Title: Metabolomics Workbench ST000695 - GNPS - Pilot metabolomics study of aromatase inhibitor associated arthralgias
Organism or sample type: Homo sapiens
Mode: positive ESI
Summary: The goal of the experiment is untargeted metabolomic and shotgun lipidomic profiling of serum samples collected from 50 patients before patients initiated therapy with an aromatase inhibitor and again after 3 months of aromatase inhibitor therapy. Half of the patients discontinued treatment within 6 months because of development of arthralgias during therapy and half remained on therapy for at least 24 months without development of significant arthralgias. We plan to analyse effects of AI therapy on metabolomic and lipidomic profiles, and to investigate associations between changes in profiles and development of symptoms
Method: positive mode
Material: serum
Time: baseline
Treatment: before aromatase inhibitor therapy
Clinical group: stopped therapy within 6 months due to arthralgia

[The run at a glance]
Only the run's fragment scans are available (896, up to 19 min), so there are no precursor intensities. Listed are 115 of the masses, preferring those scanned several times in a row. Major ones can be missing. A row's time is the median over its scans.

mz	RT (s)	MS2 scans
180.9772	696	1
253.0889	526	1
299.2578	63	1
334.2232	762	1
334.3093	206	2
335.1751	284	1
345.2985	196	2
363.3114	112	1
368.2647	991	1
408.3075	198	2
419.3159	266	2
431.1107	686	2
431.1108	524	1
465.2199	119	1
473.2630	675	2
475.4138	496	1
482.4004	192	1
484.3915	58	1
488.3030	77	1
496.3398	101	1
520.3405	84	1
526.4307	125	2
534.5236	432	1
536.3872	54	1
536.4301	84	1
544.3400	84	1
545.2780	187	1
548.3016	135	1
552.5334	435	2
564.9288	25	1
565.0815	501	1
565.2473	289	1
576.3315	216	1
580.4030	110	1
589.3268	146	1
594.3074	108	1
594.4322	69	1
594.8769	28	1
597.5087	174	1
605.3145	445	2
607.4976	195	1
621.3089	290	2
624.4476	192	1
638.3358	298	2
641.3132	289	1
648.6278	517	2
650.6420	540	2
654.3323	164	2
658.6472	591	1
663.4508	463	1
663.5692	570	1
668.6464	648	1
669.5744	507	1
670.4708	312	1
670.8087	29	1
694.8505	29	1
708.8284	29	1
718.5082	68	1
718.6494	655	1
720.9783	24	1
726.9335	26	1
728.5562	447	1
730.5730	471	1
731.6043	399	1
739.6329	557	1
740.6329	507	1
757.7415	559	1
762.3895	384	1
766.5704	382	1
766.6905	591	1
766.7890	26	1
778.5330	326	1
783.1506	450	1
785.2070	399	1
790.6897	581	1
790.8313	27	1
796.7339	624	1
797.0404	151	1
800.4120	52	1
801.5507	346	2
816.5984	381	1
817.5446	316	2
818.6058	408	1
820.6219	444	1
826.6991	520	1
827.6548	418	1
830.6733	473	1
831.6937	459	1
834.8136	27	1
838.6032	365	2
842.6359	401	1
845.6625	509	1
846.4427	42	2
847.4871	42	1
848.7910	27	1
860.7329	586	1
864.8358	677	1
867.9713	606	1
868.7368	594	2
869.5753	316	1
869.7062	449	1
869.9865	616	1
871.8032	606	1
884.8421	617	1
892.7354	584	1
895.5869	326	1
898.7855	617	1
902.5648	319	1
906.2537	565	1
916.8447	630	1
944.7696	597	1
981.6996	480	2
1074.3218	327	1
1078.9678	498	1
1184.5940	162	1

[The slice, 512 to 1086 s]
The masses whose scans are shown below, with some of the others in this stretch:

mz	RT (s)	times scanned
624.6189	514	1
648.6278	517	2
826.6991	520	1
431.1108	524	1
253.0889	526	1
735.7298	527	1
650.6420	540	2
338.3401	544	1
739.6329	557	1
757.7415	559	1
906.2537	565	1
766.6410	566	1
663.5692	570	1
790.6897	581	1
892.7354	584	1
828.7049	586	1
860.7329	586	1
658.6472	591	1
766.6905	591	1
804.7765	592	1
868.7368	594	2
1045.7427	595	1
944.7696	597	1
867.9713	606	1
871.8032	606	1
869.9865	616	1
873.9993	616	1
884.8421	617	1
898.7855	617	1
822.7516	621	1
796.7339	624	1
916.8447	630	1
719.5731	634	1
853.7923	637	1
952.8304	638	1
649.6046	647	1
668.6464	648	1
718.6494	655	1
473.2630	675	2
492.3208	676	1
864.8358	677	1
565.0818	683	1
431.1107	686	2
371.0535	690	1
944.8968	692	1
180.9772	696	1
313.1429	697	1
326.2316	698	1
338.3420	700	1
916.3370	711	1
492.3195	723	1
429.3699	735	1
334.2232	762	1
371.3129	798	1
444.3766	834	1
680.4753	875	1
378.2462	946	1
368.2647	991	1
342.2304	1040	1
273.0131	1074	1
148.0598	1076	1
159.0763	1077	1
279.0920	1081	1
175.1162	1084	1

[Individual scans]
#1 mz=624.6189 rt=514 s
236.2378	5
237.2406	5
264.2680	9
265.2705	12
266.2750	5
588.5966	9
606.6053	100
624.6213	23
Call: The ion is C40H80NO3+. What was isolated is the M+2 isotope of that ion.

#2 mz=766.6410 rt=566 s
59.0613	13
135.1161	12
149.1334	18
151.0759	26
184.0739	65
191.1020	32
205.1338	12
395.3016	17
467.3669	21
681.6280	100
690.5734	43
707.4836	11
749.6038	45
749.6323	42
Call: Fragments with one fitting formula: 149.1334 C11H17+, 59.0613 C2H7N2+. Formula: undetermined. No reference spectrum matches.

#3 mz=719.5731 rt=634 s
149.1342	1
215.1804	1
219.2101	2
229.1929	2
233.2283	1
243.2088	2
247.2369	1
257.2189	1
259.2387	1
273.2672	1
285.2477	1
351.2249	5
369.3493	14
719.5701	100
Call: A weak lead: CE 22:6, C49H76O2, [M+Na]+.
Peak assignments:
  719.5701 = precursor
  233.2283 = C17H29+
  215.1804 = C16H23+

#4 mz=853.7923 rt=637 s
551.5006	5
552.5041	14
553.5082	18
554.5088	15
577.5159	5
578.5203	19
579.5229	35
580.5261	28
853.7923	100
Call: Ion formula probably C52H105N2O6+. This ion alone may not settle the call.
Peak assignments:
  853.7923 = precursor
  580.5261 = C36H70NO4+
  577.5159 = C32H69N2O6+
  551.5006 = C35H67O4+

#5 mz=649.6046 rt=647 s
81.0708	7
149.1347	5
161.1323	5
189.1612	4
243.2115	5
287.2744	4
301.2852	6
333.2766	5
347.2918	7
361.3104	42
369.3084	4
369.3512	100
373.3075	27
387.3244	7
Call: Fragments with one fitting formula: 161.1323 C12H17+, 81.0708 C6H9+. Formula: undetermined. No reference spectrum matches.

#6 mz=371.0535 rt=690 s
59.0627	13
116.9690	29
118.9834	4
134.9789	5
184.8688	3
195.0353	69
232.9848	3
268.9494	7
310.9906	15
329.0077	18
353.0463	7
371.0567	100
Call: Likely metal adduct ion.

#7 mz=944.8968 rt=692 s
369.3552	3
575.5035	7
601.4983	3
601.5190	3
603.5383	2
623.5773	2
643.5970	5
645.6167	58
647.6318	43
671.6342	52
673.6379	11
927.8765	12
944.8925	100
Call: Precursor loses NH3 to 927.8765. Formula: undetermined. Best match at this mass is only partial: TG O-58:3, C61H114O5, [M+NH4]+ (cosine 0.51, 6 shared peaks). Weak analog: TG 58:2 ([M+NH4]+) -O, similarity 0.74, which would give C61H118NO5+.

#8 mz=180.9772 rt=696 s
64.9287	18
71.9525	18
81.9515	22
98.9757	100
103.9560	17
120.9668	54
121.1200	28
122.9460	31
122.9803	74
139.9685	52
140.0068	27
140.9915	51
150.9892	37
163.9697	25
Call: Likely inorganic or metal-containing ion.

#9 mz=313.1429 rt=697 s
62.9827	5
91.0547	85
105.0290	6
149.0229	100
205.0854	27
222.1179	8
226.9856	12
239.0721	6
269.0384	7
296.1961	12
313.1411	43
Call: Ranked ion formulas (unconfirmed): C19H21O4+, score 0.82. The first would be C19H20O4 as [M+H]+. Assuming C19H21O4+: assigned product ions: 239.0721 C15H11O3+, 205.0854 C12H13O3+, 149.0229 C8H5O3+, 91.0547 C7H7+. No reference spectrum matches.

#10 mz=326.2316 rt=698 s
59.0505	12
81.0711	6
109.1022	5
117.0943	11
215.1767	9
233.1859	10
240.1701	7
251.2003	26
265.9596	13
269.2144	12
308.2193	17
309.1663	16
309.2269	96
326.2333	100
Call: Precursor loses C2H5NO2 to 251.2003. Fragments with one fitting formula: 109.1022 C8H13+, 81.0711 C6H9+. Formula: undetermined. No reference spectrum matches.

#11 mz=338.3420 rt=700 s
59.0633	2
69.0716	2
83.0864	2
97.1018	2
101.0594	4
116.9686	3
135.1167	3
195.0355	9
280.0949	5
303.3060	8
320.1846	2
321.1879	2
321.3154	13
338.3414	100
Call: The ion is C22H44NO+.

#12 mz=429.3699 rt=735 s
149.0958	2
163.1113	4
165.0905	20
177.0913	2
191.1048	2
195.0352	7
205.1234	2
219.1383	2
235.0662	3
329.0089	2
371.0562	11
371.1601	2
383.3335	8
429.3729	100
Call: Likely formula C29H48O2 ([M+H]+, ion C29H49O2+). Class: Prenol lipids.
Ranked candidates for C29H48O2 [M+H]+:
  Cc1c(C)c2c(c(C)c1O)CCC(C)(C=CCC(C)CCCC(C)CCCC(C)C)O2 25%
  C=C(C)C(CCC(C)CCCC(C)C)CCC1(C)CCc2c(C)c(O)c(C)c(C)c2O1 3%
  none of these 72%
Peak assignments:
  429.3729 = precursor
  383.3335 = C27H43O+
  219.1383 = C14H19O2+
  205.1234 = C13H17O2+
  177.0913 = C11H13O2+
  165.0905 = C10H13O2+
  163.1113 = C11H15O+
  149.0958 = C10H13O+

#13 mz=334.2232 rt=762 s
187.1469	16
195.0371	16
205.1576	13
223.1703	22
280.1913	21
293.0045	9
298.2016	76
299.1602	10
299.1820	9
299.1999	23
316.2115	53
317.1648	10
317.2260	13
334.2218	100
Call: Precursor loses 2 H2O to 298.2016, 3 H2O to 280.1913. Formula: undetermined. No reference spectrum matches.

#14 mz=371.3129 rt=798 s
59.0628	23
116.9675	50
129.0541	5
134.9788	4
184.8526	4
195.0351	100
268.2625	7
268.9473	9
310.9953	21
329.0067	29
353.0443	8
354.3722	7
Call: Ion formula probably C22H43O4+. This spectrum alone may not be enough to confirm it. Some main peaks are unassigned, so the spectrum may be mixed.

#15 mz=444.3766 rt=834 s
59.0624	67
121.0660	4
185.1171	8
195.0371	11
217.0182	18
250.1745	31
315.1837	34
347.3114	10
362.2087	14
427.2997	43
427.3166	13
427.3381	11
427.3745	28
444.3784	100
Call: Fragments with one fitting formula: 121.0660 C8H9O+. Formula: undetermined. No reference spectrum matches.

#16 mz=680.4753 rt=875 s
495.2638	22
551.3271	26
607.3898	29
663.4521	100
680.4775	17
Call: [M+NH4]+ of C42H63O4P; probably Tris(2,4-di-tert-butylphenyl)phosphate, CC(C)(C)c1ccc(OP(=O)(Oc2ccc(C(C)(C)C)cc2C(C)(C)C)Oc2ccc(C(C)(C)C)cc2C(C)(C)C)c(C(C)(C)C)c1 or a near isomer. Class: Organic phosphoric acids and derivatives.
Ranked candidates for C42H63O4P [M+NH4]+:
  Tris(2,4-di-tert-butylphenyl)phosphate, CC(C)(C)c1ccc(OP(=O)(Oc2ccc(C(C)(C)C)cc2C(C)(C)C)Oc2ccc(C(C)(C)C)cc2C(C)(C)C)c(C(C)(C)C)c1 36%
  tris(3,5-ditert-butylphenyl) phosphate, CC(C)(C)c1cc(OP(=O)(Oc2cc(C(C)(C)C)cc(C(C)(C)C)c2)Oc2cc(C(C)(C)C)cc(C(C)(C)C)c2)cc(C(C)(C)C)c1 4%
  none of these 60%
Peak assignments:
  680.4775 = precursor
  663.4521 = C42H64O4P+
  607.3898 = C38H56O4P+
  551.3271 = C34H48O4P+
  495.2638 = C30H40O4P+

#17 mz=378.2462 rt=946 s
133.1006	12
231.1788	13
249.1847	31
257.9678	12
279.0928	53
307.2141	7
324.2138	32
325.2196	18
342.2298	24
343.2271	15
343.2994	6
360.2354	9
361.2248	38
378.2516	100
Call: Ion formula probably C18H36NO7+. This scan alone may not settle the call.
Peak assignments:
  378.2516 = precursor
  361.2248 = C18H33O7+
  360.2354 = C18H34NO6+
  342.2298 = C18H32NO5+
  307.2141 = C18H29NO3+•
  249.1847 = C16H25O2+
  133.1006 = C10H13+

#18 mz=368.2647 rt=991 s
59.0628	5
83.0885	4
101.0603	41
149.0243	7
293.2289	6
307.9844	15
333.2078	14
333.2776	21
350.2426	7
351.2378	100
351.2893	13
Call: Precursor loses NH3 to 351.2378. Ranked ion formulas (unconfirmed): C17H38NO7+, score 0.69. The first would be C17H34O7 as [M+NH4]+. Assuming C17H38NO7+: fragments: 351.2378 C17H35O7+, 101.0603 C5H9O2+. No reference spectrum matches.

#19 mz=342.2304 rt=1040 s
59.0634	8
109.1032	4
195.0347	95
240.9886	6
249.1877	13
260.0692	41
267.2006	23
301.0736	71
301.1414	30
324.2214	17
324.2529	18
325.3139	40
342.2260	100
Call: Precursor loses H2O to 324.2214, C2H5NO2 to 267.2006. Formula: undetermined. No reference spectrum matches.

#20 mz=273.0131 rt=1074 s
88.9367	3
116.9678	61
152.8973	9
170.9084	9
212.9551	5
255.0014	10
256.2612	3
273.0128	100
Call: Likely inorganic or metal-containing ion.

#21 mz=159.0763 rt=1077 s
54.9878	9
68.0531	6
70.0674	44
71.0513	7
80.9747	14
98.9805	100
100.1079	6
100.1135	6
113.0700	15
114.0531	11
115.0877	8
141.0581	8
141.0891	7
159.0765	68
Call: Ion formula probably C6H11N2O3+. This scan alone may not settle the call. Some main peaks are unassigned, so the spectrum may be mixed.

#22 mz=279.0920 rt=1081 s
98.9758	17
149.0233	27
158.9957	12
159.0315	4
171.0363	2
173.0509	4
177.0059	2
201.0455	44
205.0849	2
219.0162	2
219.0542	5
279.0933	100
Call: [M+H]+ of C18H15OP: Triphenylphosphine oxide, O=P(c1ccccc1)(c1ccccc1)c1ccccc1, or an isomer much like it.

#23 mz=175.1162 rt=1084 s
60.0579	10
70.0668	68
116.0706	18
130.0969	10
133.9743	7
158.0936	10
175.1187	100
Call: Formula: undetermined. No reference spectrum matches.

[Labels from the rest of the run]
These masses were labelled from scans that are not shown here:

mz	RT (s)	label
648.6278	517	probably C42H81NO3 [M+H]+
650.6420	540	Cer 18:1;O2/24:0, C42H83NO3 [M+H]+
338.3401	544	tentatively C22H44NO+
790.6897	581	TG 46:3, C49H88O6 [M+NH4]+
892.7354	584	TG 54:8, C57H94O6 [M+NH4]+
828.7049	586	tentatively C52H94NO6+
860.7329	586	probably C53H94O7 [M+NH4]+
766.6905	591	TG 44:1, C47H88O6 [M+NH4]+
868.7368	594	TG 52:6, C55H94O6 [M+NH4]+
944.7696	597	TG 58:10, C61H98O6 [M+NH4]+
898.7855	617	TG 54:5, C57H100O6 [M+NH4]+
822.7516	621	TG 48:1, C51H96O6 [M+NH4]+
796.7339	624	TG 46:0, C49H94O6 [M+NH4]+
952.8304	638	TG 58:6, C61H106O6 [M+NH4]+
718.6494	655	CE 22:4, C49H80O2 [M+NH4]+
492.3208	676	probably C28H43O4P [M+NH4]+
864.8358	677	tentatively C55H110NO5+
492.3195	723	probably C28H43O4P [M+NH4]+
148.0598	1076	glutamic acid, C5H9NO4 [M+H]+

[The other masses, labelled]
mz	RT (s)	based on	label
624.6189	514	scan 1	perhaps an isotope peak of C40H80NO3+
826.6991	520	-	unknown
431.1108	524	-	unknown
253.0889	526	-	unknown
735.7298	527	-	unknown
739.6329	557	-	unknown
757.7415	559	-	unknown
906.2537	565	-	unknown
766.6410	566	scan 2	unknown
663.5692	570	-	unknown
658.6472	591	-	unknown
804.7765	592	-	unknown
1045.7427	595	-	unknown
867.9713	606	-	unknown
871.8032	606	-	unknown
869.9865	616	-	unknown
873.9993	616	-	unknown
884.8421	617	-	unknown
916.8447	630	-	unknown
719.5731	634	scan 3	tentatively CE 22:6, C49H76O2 [M+Na]+
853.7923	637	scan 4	tentatively C52H105N2O6+
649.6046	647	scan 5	unknown
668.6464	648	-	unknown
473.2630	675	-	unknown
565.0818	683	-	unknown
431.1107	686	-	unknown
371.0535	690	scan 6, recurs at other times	probably a metal adduct ion (perhaps background, or a peak's tail)
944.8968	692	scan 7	unknown
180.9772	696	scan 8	probably an inorganic or metal-containing ion
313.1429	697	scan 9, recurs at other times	unknown (perhaps background, or a peak's tail)
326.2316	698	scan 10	unknown
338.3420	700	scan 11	probably C22H44NO+
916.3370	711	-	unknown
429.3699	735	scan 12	probably C29H48O2 [M+H]+
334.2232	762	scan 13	unknown
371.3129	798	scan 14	tentatively C22H43O4+ (the spectrum may be mixed)
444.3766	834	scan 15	unknown
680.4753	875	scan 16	likely Tris(2,4-di-tert-butylphenyl)phosphate or an isomer, C42H63O4P [M+NH4]+, usually a lab contaminant
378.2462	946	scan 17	tentatively C18H36NO7+
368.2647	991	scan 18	unknown
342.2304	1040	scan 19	unknown
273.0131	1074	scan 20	probably an inorganic or metal-containing ion
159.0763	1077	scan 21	tentatively C6H11N2O3+ (the spectrum may be mixed)
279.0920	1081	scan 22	likely Triphenylphosphine oxide or an isomer, C18H15OP [M+H]+, usually a lab contaminant
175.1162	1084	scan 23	unknown